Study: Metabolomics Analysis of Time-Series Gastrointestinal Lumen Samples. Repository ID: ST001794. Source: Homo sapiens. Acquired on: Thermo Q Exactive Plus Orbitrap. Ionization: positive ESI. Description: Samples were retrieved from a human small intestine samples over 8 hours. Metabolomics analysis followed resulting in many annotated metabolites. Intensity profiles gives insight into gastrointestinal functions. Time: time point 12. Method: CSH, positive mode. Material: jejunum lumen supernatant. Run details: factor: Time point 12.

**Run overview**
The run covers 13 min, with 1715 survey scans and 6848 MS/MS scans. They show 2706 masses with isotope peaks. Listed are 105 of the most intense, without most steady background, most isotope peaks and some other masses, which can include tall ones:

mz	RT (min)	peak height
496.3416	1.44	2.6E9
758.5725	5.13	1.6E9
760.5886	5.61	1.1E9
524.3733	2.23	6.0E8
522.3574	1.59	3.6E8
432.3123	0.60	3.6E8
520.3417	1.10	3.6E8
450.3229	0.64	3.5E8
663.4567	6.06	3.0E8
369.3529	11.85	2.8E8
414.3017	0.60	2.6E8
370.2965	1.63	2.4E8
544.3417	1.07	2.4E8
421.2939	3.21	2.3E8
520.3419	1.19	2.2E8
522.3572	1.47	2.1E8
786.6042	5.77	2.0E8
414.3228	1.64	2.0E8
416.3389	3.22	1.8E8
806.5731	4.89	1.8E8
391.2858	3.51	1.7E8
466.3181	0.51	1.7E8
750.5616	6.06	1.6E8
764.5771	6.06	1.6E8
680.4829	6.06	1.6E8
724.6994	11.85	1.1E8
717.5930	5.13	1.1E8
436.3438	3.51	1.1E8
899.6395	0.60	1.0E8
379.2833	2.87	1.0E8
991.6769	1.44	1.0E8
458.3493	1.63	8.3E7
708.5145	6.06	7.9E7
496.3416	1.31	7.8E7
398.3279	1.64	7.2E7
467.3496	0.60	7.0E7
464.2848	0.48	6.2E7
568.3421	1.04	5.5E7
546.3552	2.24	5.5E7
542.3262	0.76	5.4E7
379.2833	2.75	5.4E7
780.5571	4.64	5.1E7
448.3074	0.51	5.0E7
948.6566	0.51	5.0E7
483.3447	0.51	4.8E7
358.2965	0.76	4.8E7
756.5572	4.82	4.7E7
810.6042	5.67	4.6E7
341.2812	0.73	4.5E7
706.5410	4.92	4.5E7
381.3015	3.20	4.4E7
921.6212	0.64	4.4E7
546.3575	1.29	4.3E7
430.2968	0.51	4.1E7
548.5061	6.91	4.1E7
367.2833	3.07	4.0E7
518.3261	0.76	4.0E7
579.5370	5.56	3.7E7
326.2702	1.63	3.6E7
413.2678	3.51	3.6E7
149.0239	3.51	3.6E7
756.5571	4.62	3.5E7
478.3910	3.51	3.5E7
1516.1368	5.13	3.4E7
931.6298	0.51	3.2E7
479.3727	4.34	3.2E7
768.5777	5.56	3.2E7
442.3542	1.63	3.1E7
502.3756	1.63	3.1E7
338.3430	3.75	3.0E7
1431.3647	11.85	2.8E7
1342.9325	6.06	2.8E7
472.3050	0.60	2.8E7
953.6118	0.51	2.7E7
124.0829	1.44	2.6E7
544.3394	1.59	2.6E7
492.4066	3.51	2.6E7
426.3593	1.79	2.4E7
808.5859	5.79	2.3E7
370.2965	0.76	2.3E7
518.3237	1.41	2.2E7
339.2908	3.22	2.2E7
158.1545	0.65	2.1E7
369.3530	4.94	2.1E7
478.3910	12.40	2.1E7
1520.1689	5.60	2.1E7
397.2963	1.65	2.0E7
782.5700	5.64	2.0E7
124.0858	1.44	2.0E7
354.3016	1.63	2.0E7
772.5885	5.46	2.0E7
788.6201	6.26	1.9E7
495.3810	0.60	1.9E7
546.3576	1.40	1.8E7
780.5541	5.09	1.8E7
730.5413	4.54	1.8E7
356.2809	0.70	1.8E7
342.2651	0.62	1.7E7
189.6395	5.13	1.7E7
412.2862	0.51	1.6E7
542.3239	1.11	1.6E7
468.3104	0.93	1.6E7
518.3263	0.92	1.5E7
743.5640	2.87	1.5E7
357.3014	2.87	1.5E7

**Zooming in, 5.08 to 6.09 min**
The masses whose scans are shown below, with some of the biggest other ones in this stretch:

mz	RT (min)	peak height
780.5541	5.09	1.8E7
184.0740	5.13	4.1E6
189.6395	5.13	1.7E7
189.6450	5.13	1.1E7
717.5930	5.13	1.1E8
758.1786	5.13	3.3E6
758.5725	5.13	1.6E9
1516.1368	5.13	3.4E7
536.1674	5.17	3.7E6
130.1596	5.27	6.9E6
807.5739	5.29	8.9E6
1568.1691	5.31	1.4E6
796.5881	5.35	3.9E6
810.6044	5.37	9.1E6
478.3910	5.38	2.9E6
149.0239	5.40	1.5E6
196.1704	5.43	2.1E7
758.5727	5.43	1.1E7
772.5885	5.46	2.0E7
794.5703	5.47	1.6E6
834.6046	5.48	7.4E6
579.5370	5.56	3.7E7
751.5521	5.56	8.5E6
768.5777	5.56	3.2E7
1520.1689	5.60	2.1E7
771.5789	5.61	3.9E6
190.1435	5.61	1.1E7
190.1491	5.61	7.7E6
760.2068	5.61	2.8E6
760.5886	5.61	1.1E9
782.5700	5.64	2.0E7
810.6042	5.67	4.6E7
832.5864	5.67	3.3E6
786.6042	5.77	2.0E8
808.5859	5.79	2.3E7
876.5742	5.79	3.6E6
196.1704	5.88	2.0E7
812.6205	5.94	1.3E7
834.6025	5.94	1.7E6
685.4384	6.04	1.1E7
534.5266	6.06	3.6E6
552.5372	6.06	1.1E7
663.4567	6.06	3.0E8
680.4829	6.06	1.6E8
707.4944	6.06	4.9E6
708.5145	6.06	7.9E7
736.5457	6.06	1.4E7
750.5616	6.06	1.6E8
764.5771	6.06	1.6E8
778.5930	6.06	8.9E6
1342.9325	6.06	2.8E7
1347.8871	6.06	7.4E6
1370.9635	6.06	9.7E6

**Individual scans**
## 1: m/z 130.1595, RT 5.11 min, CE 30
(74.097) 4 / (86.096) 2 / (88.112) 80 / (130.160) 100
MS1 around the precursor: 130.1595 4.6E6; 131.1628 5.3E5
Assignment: Ion formula C8H20N+; adduct and structure open.

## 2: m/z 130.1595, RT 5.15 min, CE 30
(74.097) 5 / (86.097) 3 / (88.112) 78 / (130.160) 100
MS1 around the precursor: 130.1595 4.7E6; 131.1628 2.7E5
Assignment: Assigned product ions: 88.112 C5H14N+, 86.097 C5H12N+, 74.097 C4H12N+. Ion formula C8H20N+; adduct and structure open.

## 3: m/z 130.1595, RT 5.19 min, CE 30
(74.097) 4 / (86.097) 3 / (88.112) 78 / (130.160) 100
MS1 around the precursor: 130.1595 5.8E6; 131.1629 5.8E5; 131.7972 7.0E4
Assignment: Assigned product ions: 88.112 C5H14N+, 74.097 C4H12N+. Ion formula C8H20N+; adduct and structure open. Class: Organonitrogen compounds.

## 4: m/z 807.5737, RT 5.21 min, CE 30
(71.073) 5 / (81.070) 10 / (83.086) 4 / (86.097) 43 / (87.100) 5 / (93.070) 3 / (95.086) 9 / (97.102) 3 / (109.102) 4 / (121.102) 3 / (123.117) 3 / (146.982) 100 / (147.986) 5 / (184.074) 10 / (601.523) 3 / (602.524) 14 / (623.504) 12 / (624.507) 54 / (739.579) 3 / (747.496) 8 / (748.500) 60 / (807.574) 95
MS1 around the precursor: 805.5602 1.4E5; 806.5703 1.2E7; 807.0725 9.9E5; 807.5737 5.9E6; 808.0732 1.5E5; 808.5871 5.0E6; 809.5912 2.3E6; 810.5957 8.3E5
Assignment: Likely the lipid PC O-36:4;O (C44H82NO8P, [M+Na]+). What was isolated is the M+1 isotope of that ion.

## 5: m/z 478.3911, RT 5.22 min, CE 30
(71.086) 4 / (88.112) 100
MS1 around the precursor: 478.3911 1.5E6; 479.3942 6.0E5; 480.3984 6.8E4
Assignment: Fragments: 88.112 C5H14N+, 71.086 C5H11+. Ion formula C29H52NO4+; adduct and structure open.

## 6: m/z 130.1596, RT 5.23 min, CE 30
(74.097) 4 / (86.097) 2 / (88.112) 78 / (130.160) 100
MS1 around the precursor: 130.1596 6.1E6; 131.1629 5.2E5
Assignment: Assigned product ions: 88.112 C5H14N+, 74.097 C4H12N+. Ion formula C8H20N+; adduct and structure open. Class: Organonitrogen compounds.

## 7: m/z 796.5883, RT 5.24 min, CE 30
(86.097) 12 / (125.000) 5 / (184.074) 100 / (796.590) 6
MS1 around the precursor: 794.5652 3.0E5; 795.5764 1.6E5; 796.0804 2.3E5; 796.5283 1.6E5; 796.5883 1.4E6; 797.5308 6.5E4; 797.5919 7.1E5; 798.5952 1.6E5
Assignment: Fragment formulas: 184.074 C5H15NO4P+, 125.000 C2H6O4P+, 86.097 C5H12N+. Best ion formula, uncertain: C45H83NO8P+.

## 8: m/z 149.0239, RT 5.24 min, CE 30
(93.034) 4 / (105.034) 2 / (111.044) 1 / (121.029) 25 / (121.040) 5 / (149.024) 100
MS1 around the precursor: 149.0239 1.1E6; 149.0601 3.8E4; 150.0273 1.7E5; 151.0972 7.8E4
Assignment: Assigned ions: 121.029 C7H5O2+, 105.034 C7H5O+, 93.034 C6H5O+. Ion formula C8H5O3+; adduct and structure open. May be an in-source fragment.

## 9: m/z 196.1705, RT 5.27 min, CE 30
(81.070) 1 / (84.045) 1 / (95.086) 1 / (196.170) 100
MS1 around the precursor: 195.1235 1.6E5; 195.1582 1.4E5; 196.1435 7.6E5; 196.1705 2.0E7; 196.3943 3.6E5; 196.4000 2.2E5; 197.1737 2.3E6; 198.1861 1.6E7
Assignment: Assigned ions: 95.086 C7H11+, 84.045 C4H6NO+, 81.070 C6H9+. Ion formula C12H22NO+; adduct and structure open.

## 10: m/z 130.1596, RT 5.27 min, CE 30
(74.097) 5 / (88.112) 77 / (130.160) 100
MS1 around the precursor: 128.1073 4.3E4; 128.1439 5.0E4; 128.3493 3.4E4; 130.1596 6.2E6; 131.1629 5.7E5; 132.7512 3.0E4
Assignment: Peaks explained: 88.112 C5H14N+, 74.097 C4H12N+. Ion formula C8H20N+; adduct and structure open.

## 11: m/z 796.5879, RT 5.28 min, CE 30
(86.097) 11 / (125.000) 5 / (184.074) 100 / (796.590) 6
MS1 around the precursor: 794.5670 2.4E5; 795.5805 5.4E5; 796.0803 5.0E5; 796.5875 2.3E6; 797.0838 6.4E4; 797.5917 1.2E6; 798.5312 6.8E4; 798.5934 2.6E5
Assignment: Fragment formulas: 184.074 C5H15NO4P+, 125.000 C2H6O4P+, 86.097 C5H12N+. Best ion formula, uncertain: C45H83NO8P+.

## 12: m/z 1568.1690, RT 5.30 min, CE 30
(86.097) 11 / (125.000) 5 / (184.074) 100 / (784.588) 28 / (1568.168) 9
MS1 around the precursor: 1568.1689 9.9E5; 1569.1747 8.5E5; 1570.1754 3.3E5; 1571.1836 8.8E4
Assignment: Likely the lipid PC O-36:4;O (C44H82NO8P, [2M+H]+). This ion alone may not settle the call.

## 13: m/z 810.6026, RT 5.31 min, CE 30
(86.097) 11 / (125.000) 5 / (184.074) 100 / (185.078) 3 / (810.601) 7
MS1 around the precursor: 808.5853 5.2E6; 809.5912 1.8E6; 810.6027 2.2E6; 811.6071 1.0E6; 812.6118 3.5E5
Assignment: Fragments: 184.074 C5H15NO4P+, 86.097 C5H12N+. phosphatidylcholine; PC 38:4; C46H84NO8P; [M+H]+.

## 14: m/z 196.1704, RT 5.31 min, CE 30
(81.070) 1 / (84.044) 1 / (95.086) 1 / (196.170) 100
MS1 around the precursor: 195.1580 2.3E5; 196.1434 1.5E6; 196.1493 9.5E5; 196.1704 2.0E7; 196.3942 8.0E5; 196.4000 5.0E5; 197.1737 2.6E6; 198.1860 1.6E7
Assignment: Assigned product ions: 95.086 C7H11+, 84.044 C4H6NO+. Ion formula C12H22NO+; adduct and structure open.

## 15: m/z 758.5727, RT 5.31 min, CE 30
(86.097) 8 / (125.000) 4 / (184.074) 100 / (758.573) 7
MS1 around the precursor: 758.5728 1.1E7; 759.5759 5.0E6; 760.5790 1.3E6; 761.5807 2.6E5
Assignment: Fragment formulas: 184.074 C5H15NO4P+, 125.000 C2H6O4P+, 86.097 C5H12N+. Lipid PC 34:2 (C42H80NO8P, [M+H]+); chains and positions are not fixed.

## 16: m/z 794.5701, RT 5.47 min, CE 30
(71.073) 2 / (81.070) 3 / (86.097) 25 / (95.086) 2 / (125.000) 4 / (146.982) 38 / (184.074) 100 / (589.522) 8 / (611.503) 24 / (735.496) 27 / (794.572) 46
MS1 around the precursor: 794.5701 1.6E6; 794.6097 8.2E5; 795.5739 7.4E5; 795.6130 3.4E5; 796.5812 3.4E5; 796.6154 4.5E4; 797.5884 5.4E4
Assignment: Fragment formulas: 735.496 C40H73NaO8P+, 589.522 C38H69O4+, 146.982 C2H5NaO4P+, 86.097 C5H12N+. Best ion formula, uncertain: C43H82NNaO8P+.

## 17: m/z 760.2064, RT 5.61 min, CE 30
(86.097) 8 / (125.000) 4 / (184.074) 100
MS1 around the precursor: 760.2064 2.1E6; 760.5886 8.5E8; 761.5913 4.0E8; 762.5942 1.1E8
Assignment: Reads as multiply charged ion. This ion alone may not settle the call. The spectrum may be mixed.

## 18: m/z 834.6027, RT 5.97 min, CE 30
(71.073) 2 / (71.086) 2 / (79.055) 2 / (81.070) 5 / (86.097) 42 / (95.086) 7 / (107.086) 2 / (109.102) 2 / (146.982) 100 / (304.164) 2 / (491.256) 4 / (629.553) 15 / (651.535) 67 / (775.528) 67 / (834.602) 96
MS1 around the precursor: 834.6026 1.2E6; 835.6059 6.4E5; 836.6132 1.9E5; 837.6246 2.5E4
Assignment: Likely formula C46H86NO8P ([M+Na]+, ion C46H86NNaO8P+).

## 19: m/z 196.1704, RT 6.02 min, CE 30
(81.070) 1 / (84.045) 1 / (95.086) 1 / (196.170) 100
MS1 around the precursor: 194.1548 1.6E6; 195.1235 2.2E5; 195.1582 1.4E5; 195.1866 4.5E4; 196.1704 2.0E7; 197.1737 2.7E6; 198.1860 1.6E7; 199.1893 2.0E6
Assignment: Fragments: 95.086 C7H11+, 84.045 C4H6NO+, 81.070 C6H9+. Ion formula C12H22NO+; adduct and structure open.

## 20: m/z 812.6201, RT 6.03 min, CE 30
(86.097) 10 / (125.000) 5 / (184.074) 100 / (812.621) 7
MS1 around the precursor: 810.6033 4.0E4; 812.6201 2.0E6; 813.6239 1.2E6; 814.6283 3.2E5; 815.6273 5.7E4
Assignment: Elutes with scan 18, and together they fit one molecule, C46H86NO8P, as [M+Na]+ there and [M+H]+ here. Fragment formulas: 184.074 C5H15NO4P+, 86.097 C5H12N+. Lipid PC 38:3 (C46H86NO8P, [M+H]+); chains and positions are not fixed.

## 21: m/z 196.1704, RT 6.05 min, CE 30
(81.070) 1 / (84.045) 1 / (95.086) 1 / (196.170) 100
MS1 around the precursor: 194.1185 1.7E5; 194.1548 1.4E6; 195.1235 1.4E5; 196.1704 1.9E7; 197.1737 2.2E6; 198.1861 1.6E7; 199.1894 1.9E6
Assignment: Assigned ions: 95.086 C7H11+, 84.045 C4H6NO+, 81.070 C6H9+. Ion formula C12H22NO+; adduct and structure open.

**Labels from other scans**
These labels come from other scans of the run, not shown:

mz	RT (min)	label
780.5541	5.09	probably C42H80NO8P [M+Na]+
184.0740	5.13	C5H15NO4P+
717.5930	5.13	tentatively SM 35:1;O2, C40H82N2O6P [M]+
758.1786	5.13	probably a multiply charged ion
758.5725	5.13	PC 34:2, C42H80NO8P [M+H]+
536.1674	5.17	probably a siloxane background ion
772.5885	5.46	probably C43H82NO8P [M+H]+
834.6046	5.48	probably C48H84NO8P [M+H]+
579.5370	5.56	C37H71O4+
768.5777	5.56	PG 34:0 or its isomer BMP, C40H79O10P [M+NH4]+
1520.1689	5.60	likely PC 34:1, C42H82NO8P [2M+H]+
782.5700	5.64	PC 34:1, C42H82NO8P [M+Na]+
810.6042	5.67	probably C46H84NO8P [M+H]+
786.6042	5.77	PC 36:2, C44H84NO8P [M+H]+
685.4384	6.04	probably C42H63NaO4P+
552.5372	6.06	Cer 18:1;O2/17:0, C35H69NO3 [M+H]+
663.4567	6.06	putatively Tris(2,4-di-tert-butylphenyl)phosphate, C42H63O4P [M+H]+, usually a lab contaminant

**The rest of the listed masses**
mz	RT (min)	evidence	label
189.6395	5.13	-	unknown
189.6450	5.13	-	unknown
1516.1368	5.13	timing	probably [2M+H]+ of the molecule that gives 758.5725 (PC 34:2)
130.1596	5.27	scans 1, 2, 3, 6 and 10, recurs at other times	C8H20N+ (perhaps background, or a peak's tail)
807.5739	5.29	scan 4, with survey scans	probably an isotope peak of 806.5704
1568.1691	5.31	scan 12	likely PC O-36:4;O, C44H82NO8P [2M+H]+
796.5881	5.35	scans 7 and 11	tentatively C45H83NO8P+
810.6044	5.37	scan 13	PC 38:4, C46H84NO8P [M+H]+
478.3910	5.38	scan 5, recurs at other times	C29H52NO4+ (perhaps background, or a peak's tail)
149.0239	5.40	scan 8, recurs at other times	C8H5O3+ (perhaps background, or a peak's tail)
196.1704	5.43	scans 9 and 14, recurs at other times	C12H22NO+ (perhaps background, or a peak's tail)
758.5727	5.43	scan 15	PC 34:2, C42H80NO8P [M+H]+
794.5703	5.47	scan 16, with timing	probably [M+Na]+ of the molecule that gives 772.5885 (C43H82NO8P)
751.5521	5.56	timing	probably [M+H]+ of the molecule that gives 768.5777 (PG 34:0 or its isomer BMP)
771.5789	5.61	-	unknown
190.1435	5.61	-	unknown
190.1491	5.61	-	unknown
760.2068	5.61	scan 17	probably a multiply charged ion
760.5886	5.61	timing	probably [M+H]+ of the molecule that gives 782.5700 (PC 34:1)
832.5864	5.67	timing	probably [M+Na]+ of the molecule that gives 810.6042 (C46H84NO8P)
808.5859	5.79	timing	probably [M+Na]+ of the molecule that gives 786.6042 (PC 36:2)
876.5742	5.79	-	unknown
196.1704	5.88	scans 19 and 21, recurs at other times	C12H22NO+ (perhaps background, or a peak's tail)
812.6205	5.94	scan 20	PC 38:3, C46H86NO8P [M+H]+
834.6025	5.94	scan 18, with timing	probably [M+Na]+ of the molecule that gives 812.6205 (PC 38:3)
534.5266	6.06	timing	probably [M+H-H2O]+ of the molecule that gives 552.5372 (Cer 18:1;O2/17:0)
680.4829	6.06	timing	probably [M+NH4]+ of the molecule that gives 663.4567 (putatively Tris(2,4-di-tert-butylphenyl)phosphate), usually a lab contaminant
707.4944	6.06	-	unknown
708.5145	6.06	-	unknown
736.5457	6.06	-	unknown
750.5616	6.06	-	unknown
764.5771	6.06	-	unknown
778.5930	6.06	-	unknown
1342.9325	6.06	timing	probably [2M+NH4]+ of the molecule that gives 663.4567 (putatively Tris(2,4-di-tert-butylphenyl)phosphate), usually a lab contaminant
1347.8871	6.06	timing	probably [2M+Na]+ of the molecule that gives 663.4567 (putatively Tris(2,4-di-tert-butylphenyl)phosphate), usually a lab contaminant
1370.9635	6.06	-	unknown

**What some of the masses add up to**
- At 5.13 min, 2 masses probably come from one molecule, PC 34:2 (C42H80NO8P): 758.5725 [M+H]+ and 1516.1368 [2M+H]+.
- At 5.46 min, 2 masses probably come from one molecule, C43H82NO8P: 772.5885 [M+H]+ and 794.5703 [M+Na]+.
- At 5.56 min, 2 masses probably come from one molecule, PG 34:0 or its isomer BMP (C40H79O10P): 768.5777 [M+NH4]+ and 751.5521 [M+H]+.
- At 5.64 min, 2 masses probably come from one molecule, PC 34:1 (C42H82NO8P): 782.5700 [M+Na]+ and 760.5886 [M+H]+.
- At 5.67 min, 2 masses probably come from one molecule, C46H84NO8P: 810.6042 [M+H]+ and 832.5864 [M+Na]+.
- At 5.77 min, 2 masses probably come from one molecule, PC 36:2 (C44H84NO8P): 786.6042 [M+H]+ and 808.5859 [M+Na]+.
- At 5.94 min, 2 masses probably come from one molecule, PC 38:3 (C46H86NO8P): 812.6205 [M+H]+ and 834.6025 [M+Na]+.
- At 6.06 min, 4 masses probably come from one molecule, putatively Tris(2,4-di-tert-butylphenyl)phosphate (C42H63O4P), usually a lab contaminant: 663.4567 [M+H]+, 680.4829 [M+NH4]+, 1347.8871 [2M+Na]+ and 1342.9325 [2M+NH4]+.
- At 6.06 min, 2 masses probably come from one molecule, Cer 18:1;O2/17:0 (C35H69NO3): 552.5372 [M+H]+ and 534.5266 [M+H-H2O]+.